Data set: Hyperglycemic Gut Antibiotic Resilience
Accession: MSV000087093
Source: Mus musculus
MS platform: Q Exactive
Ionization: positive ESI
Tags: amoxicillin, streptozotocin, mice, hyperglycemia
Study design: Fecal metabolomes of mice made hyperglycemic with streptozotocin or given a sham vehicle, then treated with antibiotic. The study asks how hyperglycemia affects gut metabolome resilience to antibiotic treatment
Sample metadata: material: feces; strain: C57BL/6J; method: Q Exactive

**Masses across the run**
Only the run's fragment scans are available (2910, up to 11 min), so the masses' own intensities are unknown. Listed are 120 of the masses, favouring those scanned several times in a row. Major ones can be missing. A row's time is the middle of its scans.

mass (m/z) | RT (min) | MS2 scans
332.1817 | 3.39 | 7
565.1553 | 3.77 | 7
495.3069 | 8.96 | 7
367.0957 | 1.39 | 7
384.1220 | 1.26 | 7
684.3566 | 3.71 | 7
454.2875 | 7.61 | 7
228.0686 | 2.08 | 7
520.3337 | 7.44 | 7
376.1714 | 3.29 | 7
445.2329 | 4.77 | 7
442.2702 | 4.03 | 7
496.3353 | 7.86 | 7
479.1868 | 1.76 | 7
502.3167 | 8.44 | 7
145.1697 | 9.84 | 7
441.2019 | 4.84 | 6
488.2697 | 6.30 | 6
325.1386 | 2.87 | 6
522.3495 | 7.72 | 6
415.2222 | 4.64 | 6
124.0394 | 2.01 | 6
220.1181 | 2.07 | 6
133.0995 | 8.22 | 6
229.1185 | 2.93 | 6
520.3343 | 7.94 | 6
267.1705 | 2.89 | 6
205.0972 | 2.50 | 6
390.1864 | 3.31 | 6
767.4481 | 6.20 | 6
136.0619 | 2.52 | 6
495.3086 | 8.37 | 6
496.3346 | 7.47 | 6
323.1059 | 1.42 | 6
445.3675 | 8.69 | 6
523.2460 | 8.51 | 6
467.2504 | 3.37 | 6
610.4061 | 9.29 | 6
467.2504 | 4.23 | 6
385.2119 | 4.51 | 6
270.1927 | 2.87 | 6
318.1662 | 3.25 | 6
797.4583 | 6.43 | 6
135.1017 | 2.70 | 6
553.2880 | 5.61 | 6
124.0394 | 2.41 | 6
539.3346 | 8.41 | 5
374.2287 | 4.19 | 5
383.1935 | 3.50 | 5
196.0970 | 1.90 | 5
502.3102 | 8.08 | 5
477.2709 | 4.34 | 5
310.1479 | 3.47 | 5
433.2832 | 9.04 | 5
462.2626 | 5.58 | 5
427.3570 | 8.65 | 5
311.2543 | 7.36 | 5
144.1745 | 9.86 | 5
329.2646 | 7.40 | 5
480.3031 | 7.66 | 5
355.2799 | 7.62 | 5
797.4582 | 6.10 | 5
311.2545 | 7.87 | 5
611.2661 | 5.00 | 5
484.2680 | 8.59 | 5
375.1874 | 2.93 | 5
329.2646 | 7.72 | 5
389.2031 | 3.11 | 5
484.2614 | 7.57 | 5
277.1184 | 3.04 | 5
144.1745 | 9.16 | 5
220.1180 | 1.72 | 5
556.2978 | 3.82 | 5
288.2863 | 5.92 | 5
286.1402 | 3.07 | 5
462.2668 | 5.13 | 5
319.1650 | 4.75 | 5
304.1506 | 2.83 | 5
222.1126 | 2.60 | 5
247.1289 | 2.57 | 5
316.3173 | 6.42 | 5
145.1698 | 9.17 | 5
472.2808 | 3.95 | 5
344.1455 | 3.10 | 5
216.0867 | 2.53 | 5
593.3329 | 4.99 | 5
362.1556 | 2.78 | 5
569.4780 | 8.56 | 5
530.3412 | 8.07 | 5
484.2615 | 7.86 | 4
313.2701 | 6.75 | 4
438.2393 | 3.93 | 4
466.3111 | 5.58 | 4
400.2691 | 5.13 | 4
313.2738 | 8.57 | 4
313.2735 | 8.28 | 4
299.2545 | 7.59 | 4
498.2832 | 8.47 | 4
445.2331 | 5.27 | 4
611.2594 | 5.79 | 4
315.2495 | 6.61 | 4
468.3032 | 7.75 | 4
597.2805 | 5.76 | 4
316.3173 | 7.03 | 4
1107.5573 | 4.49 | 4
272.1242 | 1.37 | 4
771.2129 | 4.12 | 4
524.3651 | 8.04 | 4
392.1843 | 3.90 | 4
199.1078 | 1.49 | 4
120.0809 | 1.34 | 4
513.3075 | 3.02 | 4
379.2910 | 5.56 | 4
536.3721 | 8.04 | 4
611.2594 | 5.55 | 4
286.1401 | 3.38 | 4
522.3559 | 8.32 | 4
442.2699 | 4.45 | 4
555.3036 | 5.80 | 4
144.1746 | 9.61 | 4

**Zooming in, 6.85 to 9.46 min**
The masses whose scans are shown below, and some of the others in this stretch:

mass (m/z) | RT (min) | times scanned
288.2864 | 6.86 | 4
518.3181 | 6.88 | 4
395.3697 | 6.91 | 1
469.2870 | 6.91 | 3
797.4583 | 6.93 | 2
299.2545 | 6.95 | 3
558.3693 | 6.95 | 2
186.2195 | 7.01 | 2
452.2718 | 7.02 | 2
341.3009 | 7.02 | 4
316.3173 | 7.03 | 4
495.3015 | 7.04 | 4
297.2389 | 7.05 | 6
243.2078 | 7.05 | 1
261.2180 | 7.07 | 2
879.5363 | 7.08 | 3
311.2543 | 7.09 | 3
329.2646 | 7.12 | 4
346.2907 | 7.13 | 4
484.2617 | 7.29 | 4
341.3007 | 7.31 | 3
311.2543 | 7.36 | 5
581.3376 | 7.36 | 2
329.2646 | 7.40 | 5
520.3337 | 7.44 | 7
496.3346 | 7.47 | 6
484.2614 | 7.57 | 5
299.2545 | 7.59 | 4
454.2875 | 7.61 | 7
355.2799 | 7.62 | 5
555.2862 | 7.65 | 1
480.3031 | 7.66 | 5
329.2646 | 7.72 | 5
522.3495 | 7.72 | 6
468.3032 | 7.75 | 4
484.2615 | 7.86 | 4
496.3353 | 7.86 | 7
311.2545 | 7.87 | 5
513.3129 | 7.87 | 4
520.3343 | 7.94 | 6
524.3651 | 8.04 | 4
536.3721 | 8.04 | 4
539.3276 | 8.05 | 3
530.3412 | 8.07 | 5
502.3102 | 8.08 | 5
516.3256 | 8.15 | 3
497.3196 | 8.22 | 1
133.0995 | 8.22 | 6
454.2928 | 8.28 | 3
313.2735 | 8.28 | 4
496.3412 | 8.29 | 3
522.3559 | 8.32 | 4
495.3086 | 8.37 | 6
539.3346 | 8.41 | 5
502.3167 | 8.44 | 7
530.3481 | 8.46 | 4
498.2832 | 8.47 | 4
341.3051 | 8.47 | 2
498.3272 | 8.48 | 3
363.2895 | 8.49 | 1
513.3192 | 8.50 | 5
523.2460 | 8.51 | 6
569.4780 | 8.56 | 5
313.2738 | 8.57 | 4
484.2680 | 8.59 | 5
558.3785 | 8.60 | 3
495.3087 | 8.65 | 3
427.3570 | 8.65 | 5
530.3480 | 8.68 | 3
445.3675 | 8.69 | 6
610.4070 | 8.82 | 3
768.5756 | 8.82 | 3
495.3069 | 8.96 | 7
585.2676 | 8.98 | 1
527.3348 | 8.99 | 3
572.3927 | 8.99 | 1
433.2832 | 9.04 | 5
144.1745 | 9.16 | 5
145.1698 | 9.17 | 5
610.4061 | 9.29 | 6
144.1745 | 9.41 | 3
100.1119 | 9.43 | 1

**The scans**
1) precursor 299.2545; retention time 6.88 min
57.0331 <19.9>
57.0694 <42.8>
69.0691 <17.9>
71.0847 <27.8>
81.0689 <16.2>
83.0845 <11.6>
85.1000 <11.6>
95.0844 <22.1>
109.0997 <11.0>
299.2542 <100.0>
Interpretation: Fragments with one fitting formula: 71.0847 C5H11+, 69.0691 C5H9+, 57.0694 C4H9+, 57.0331 C3H5O+.

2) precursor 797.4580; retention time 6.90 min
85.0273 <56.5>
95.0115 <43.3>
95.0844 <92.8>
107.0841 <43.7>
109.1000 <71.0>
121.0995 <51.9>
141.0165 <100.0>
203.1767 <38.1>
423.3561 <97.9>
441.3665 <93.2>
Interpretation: Unknown.

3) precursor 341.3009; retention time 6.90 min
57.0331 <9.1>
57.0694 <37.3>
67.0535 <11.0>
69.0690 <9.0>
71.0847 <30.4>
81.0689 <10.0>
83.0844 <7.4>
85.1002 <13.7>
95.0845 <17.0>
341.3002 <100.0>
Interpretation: Fragments with one fitting formula: 71.0847 C5H11+, 69.0690 C5H9+, 67.0535 C5H7+, 57.0694 C4H9+, 57.0331 C3H5O+.

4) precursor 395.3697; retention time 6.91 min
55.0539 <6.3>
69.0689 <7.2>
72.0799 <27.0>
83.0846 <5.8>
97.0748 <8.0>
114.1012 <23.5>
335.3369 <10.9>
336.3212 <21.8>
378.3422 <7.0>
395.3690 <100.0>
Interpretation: Neutral losses: NH3 to 378.3422. Fragments with one fitting formula: 72.0799 C4H10N+, 55.0539 C4H7+.

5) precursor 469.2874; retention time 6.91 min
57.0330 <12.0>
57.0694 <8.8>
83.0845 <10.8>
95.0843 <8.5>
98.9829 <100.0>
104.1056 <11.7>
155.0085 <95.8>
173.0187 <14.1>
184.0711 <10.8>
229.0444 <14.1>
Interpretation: Fragments with one fitting formula: 57.0694 C4H9+, 57.0330 C3H5O+.

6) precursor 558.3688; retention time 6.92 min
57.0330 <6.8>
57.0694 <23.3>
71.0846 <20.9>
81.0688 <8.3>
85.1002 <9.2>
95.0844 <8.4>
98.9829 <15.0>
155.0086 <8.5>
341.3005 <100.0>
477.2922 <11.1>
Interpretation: Fragments with one fitting formula: 57.0694 C4H9+, 57.0330 C3H5O+.

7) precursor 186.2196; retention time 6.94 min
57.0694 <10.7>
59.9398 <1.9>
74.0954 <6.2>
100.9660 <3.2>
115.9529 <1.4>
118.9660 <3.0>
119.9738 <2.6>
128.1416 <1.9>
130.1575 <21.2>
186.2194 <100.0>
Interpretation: Neutral losses: C4H8 to 130.1575. Fragments with one fitting formula: 57.0694 C4H9+.

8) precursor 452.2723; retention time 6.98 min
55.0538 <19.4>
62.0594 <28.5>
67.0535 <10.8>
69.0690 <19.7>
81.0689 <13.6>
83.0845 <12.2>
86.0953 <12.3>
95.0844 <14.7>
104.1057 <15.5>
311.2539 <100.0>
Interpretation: Neutral losses: C2H8NO4P to 311.2539. Fragments with one fitting formula: 67.0535 C5H7+, 62.0594 C2H8NO+, 55.0538 C4H7+.

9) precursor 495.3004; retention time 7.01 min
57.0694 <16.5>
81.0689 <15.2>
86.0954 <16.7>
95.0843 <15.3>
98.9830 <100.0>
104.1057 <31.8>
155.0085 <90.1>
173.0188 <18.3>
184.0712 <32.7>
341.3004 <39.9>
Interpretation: Fragments with one fitting formula: 57.0694 C4H9+.

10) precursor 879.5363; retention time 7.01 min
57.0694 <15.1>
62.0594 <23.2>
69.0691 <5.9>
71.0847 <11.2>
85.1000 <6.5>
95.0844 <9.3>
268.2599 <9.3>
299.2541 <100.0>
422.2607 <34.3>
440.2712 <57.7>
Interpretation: Possibly a dimer of the ion at 440.2712. Fragments with one fitting formula: 71.0847 C5H11+, 69.0691 C5H9+, 62.0594 C2H8NO+, 57.0694 C4H9+.

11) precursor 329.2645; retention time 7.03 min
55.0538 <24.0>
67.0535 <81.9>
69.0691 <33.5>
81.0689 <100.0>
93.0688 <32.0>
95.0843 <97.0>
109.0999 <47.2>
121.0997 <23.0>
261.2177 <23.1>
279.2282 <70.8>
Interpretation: Fragments with one fitting formula: 69.0691 C5H9+, 67.0535 C5H7+, 55.0538 C4H7+.

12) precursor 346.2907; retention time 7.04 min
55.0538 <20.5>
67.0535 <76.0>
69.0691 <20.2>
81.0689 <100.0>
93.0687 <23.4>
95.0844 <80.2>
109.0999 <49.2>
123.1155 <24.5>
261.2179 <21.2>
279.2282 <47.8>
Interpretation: Fragments with one fitting formula: 69.0691 C5H9+, 67.0535 C5H7+, 55.0538 C4H7+.

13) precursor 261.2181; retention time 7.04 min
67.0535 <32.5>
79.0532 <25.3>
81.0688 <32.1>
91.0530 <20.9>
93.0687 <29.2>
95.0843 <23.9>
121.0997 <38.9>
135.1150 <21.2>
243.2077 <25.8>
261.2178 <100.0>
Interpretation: Tentative composition C13H29N2O3+. This spectrum alone may not be enough to confirm it.

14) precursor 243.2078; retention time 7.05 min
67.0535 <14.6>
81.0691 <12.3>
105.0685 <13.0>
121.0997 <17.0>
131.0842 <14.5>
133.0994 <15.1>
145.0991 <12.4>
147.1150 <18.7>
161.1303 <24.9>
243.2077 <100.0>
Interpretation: Fragments with one fitting formula: 81.0691 C6H9+, 67.0535 C5H7+.

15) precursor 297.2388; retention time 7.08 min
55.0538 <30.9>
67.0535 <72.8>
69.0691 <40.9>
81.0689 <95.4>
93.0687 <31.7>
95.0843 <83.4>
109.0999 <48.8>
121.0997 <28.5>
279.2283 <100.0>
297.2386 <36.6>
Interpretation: Neutral losses: H2O to 279.2283. Fragments with one fitting formula: 69.0691 C5H9+, 67.0535 C5H7+, 55.0538 C4H7+.

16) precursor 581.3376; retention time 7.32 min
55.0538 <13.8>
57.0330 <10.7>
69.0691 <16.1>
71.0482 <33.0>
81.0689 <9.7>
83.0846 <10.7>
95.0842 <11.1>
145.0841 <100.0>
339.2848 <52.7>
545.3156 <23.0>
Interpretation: Neutral losses: 2 H2O to 545.3156. Fragments with one fitting formula: 69.0691 C5H9+, 57.0330 C3H5O+, 55.0538 C4H7+.

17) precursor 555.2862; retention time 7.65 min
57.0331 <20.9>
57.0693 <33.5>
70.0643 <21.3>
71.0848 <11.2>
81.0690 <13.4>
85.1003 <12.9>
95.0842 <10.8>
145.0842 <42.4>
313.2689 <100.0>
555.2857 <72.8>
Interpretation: Fragments with one fitting formula: 85.1003 C6H13+, 71.0848 C5H11+, 70.0643 C4H8N+, 57.0693 C4H9+, 57.0331 C3H5O+. Commonly read as 70.0643 (proline immonium), though other structures fit.

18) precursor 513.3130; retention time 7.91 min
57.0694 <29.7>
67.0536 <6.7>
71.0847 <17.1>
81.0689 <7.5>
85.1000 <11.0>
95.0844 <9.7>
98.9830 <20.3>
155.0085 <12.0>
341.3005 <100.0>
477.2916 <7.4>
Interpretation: Fragments with one fitting formula: 71.0847 C5H11+, 67.0536 C5H7+, 57.0694 C4H9+.

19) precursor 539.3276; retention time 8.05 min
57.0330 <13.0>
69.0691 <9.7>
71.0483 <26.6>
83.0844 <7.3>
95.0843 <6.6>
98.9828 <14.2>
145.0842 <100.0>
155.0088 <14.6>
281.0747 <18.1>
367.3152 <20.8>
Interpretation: Fragments with one fitting formula: 69.0691 C5H9+, 57.0330 C3H5O+.

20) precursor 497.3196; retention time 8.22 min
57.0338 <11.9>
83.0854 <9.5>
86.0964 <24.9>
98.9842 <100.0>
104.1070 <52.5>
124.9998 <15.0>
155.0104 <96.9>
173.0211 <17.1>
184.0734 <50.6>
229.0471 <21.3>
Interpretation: Fragments with one fitting formula: 104.1070 C5H14NO+, 86.0964 C5H12N+, 83.0854 C6H11+, 57.0338 C3H5O+. Commonly read as 104.1070 (choline), though other structures fit.

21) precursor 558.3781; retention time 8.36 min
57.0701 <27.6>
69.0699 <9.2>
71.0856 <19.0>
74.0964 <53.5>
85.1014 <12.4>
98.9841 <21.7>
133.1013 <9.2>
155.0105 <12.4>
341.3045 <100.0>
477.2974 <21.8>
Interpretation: Tentative composition C33H52NO6+. This scan alone may not settle the call.
Annotated peaks: 477.2974 C31H41O4+; 341.3045 C21H41O3+; 133.1013 C10H13+; 85.1014 C6H13+; 74.0964 C4H12N+; 71.0856 C5H11+; 69.0699 C5H9+; 57.0701 C4H9+

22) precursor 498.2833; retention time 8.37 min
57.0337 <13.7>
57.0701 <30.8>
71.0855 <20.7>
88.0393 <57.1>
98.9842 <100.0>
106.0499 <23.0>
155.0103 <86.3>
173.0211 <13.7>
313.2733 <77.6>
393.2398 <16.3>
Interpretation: Tentatively the lipid LPS 16:0 (C22H44NO9P, [M+H]+).
Annotated peaks: 393.2398 C19H38O6P+; 313.2733 C19H37O3+; 173.0211 C3H10O6P+; 155.0103 C3H8O5P+; 106.0499 C3H8NO3+; 98.9842 H4O4P+; 88.0393 C3H6NO2+; 71.0855 C5H11+; 57.0701 C4H9+; 57.0337 C3H5O+

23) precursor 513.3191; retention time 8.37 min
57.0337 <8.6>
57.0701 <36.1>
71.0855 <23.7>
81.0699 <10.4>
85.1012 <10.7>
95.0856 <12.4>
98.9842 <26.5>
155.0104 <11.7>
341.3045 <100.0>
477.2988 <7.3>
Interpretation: Probably LPG 18:0, C24H49O9P, as [M+H]+.
Annotated peaks: 477.2988 C24H46O7P+ loss of 2 H2O; 341.3045 C21H41O3+; 155.0104 C3H8O5P+; 98.9842 H4O4P+; 95.0856 C7H11+; 85.1012 C6H13+; 81.0699 C6H9+; 71.0855 C5H11+; 57.0701 C4H9+; 57.0337 C3H5O+

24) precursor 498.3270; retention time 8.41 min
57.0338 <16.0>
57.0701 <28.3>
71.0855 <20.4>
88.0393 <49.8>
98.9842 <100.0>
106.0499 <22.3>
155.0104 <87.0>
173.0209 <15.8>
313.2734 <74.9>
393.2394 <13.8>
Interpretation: Fragments with one fitting formula: 106.0499 C3H8NO3+, 88.0393 C3H6NO2+, 71.0855 C5H11+, 57.0701 C4H9+, 57.0338 C3H5O+.

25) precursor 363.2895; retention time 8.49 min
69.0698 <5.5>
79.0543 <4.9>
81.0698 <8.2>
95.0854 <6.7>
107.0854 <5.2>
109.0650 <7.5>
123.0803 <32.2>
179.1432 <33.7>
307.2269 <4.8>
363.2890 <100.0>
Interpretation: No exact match. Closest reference: FA 20:3 ([M+H]+ 307.2632), shifted by +56.0262 (+C3H4O). 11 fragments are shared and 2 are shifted. That gives C23H38O3 ([M+H]+). The formula is firmer than the structure.
Annotated peaks: 363.2890 C23H39O3+ precursor; 179.1432 C12H19O+; 123.0803 C8H11O+; 107.0854 C8H11+; 95.0854 C7H11+; 81.0698 C6H9+; 79.0543 C6H7+; 69.0698 C5H9+

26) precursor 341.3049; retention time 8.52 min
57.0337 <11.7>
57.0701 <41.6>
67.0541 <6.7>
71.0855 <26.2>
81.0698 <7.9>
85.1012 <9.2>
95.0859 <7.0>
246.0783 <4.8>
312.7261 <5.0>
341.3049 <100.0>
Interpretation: Probably MG 18:0, C21H42O4, as [M+H-H2O]+.
Annotated peaks: 341.3049 C21H41O3+ precursor; 95.0859 C7H11+; 85.1012 C6H13+; 81.0698 C6H9+; 71.0855 C5H11+; 67.0541 C5H7+; 57.0701 C4H9+; 57.0337 C3H5O+

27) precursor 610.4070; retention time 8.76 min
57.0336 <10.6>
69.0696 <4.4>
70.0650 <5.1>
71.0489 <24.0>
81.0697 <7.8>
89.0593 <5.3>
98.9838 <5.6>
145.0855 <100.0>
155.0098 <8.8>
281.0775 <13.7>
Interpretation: Ion formula C30H61NO9P+; adduct and structure open. Likely class: Glycerophospholipids.
Annotated peaks: 281.0775 C10H18O7P+; 155.0098 C3H8O5P+; 145.0855 C7H13O3+; 98.9838 H4O4P+; 89.0593 C4H9O2+; 81.0697 C6H9+; 71.0489 C4H7O+; 70.0650 C4H8N+; 69.0696 C5H9+; 57.0336 C3H5O+

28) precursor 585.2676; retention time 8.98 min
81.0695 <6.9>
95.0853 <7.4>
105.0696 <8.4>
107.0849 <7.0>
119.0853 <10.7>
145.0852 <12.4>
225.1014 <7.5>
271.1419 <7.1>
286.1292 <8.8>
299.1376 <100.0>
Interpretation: Fragments with one fitting formula: 119.0853 C9H11+, 107.0849 C8H11+, 105.0696 C8H9+, 95.0853 C7H11+, 81.0695 C6H9+.

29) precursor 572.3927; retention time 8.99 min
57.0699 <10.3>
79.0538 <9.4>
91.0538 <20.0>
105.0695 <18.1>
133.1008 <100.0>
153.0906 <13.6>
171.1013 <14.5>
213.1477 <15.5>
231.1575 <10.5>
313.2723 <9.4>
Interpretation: C34H54NO6+; most likely C34H50O6 as [M+NH4]+. No structure assigned.
Annotated peaks: 313.2723 C19H37O3+; 213.1477 C12H21O3+; 171.1013 C9H15O3+; 153.0906 C9H13O2+; 133.1008 C10H13+; 105.0695 C8H9+; 91.0538 C7H7+; 79.0538 C6H7+; 57.0699 C4H9+

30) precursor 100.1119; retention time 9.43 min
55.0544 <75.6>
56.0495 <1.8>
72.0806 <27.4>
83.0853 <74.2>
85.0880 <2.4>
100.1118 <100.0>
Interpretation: Ion formula C6H14N+; adduct and structure open. Likely class: Organonitrogen compounds.
Annotated peaks: 100.1118 C6H14N+ precursor; 83.0853 C6H11+ loss of NH3; 72.0806 C4H10N+ loss of C2H4; 55.0544 C4H7+ loss of C2H7N

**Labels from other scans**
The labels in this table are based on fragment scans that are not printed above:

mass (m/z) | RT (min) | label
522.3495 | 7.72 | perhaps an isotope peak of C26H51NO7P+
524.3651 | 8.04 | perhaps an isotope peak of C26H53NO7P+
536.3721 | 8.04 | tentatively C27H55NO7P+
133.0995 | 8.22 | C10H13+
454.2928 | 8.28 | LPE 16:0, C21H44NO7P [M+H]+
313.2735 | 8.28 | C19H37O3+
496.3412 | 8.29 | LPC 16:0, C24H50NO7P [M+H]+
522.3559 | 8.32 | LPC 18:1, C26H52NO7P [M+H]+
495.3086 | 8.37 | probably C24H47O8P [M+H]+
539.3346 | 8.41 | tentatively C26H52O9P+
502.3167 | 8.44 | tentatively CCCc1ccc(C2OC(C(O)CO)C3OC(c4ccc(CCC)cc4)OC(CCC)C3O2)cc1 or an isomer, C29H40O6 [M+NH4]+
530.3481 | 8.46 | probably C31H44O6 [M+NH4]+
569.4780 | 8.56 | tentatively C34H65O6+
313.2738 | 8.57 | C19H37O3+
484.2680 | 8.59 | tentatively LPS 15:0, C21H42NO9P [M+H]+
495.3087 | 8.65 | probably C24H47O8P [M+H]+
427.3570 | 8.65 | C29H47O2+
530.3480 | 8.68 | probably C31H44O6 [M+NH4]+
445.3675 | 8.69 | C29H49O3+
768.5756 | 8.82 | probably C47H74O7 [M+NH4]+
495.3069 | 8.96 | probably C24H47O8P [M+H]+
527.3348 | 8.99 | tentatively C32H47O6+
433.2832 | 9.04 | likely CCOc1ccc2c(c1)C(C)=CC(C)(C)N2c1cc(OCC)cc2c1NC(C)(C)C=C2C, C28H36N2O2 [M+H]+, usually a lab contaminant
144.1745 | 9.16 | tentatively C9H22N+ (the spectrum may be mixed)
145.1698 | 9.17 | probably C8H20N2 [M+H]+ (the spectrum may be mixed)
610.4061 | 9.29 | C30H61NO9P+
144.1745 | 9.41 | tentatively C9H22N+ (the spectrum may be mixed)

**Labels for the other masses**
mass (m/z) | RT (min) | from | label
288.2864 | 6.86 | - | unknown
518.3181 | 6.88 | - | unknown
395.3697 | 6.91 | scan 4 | unknown
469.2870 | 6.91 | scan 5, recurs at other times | unknown (perhaps background, or a peak's tail)
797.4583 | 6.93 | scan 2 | unknown
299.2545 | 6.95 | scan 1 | unknown
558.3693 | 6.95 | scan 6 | unknown
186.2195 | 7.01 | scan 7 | unknown
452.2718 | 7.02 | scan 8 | unknown
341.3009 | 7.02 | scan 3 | unknown
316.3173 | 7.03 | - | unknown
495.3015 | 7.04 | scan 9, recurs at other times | unknown (perhaps background, or a peak's tail)
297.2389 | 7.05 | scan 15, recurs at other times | unknown (perhaps background, or a peak's tail)
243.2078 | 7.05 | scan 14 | unknown
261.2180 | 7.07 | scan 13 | tentatively C13H29N2O3+
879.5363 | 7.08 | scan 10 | unknown
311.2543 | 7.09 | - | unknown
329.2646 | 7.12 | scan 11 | unknown
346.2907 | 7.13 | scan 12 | unknown
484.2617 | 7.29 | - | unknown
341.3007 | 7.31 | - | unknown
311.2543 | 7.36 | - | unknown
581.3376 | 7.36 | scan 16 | unknown
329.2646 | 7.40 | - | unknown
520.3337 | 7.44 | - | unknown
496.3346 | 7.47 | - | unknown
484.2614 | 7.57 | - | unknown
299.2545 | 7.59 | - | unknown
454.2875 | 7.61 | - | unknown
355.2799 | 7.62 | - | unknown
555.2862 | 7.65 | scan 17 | unknown
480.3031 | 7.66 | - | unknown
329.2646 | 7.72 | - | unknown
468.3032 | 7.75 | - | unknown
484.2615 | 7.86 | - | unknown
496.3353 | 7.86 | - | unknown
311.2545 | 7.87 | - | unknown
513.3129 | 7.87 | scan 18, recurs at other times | unknown (perhaps background, or a peak's tail)
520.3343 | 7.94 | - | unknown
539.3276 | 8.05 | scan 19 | unknown
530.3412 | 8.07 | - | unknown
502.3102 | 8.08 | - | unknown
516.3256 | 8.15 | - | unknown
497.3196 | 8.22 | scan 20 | unknown
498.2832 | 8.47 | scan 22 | tentatively LPS 16:0, C22H44NO9P [M+H]+
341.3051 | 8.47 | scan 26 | likely MG 18:0, C21H42O4 [M+H-H2O]+
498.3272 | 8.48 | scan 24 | unknown
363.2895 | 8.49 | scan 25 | probably C23H38O3 [M+H]+
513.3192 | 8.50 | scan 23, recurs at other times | likely LPG 18:0, C24H49O9P [M+H]+ (perhaps background, or a peak's tail)
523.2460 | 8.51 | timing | probably [M+K]+ of the molecule that gives 502.3167 (C29H40O6)
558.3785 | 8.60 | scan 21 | tentatively C33H52NO6+
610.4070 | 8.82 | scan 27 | C30H61NO9P+
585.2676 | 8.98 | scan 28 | unknown
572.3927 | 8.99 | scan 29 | probably C34H50O6 [M+NH4]+
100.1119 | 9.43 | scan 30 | C6H14N+

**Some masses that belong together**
- At 8.44 min, 2 masses probably come from one molecule, tentatively CCCc1ccc(C2OC(C(O)CO)C3OC(c4ccc(CCC)cc4)OC(CCC)C3O2)cc1 or an isomer (C29H40O6): 502.3167 [M+NH4]+ and 523.2460 [M+K]+.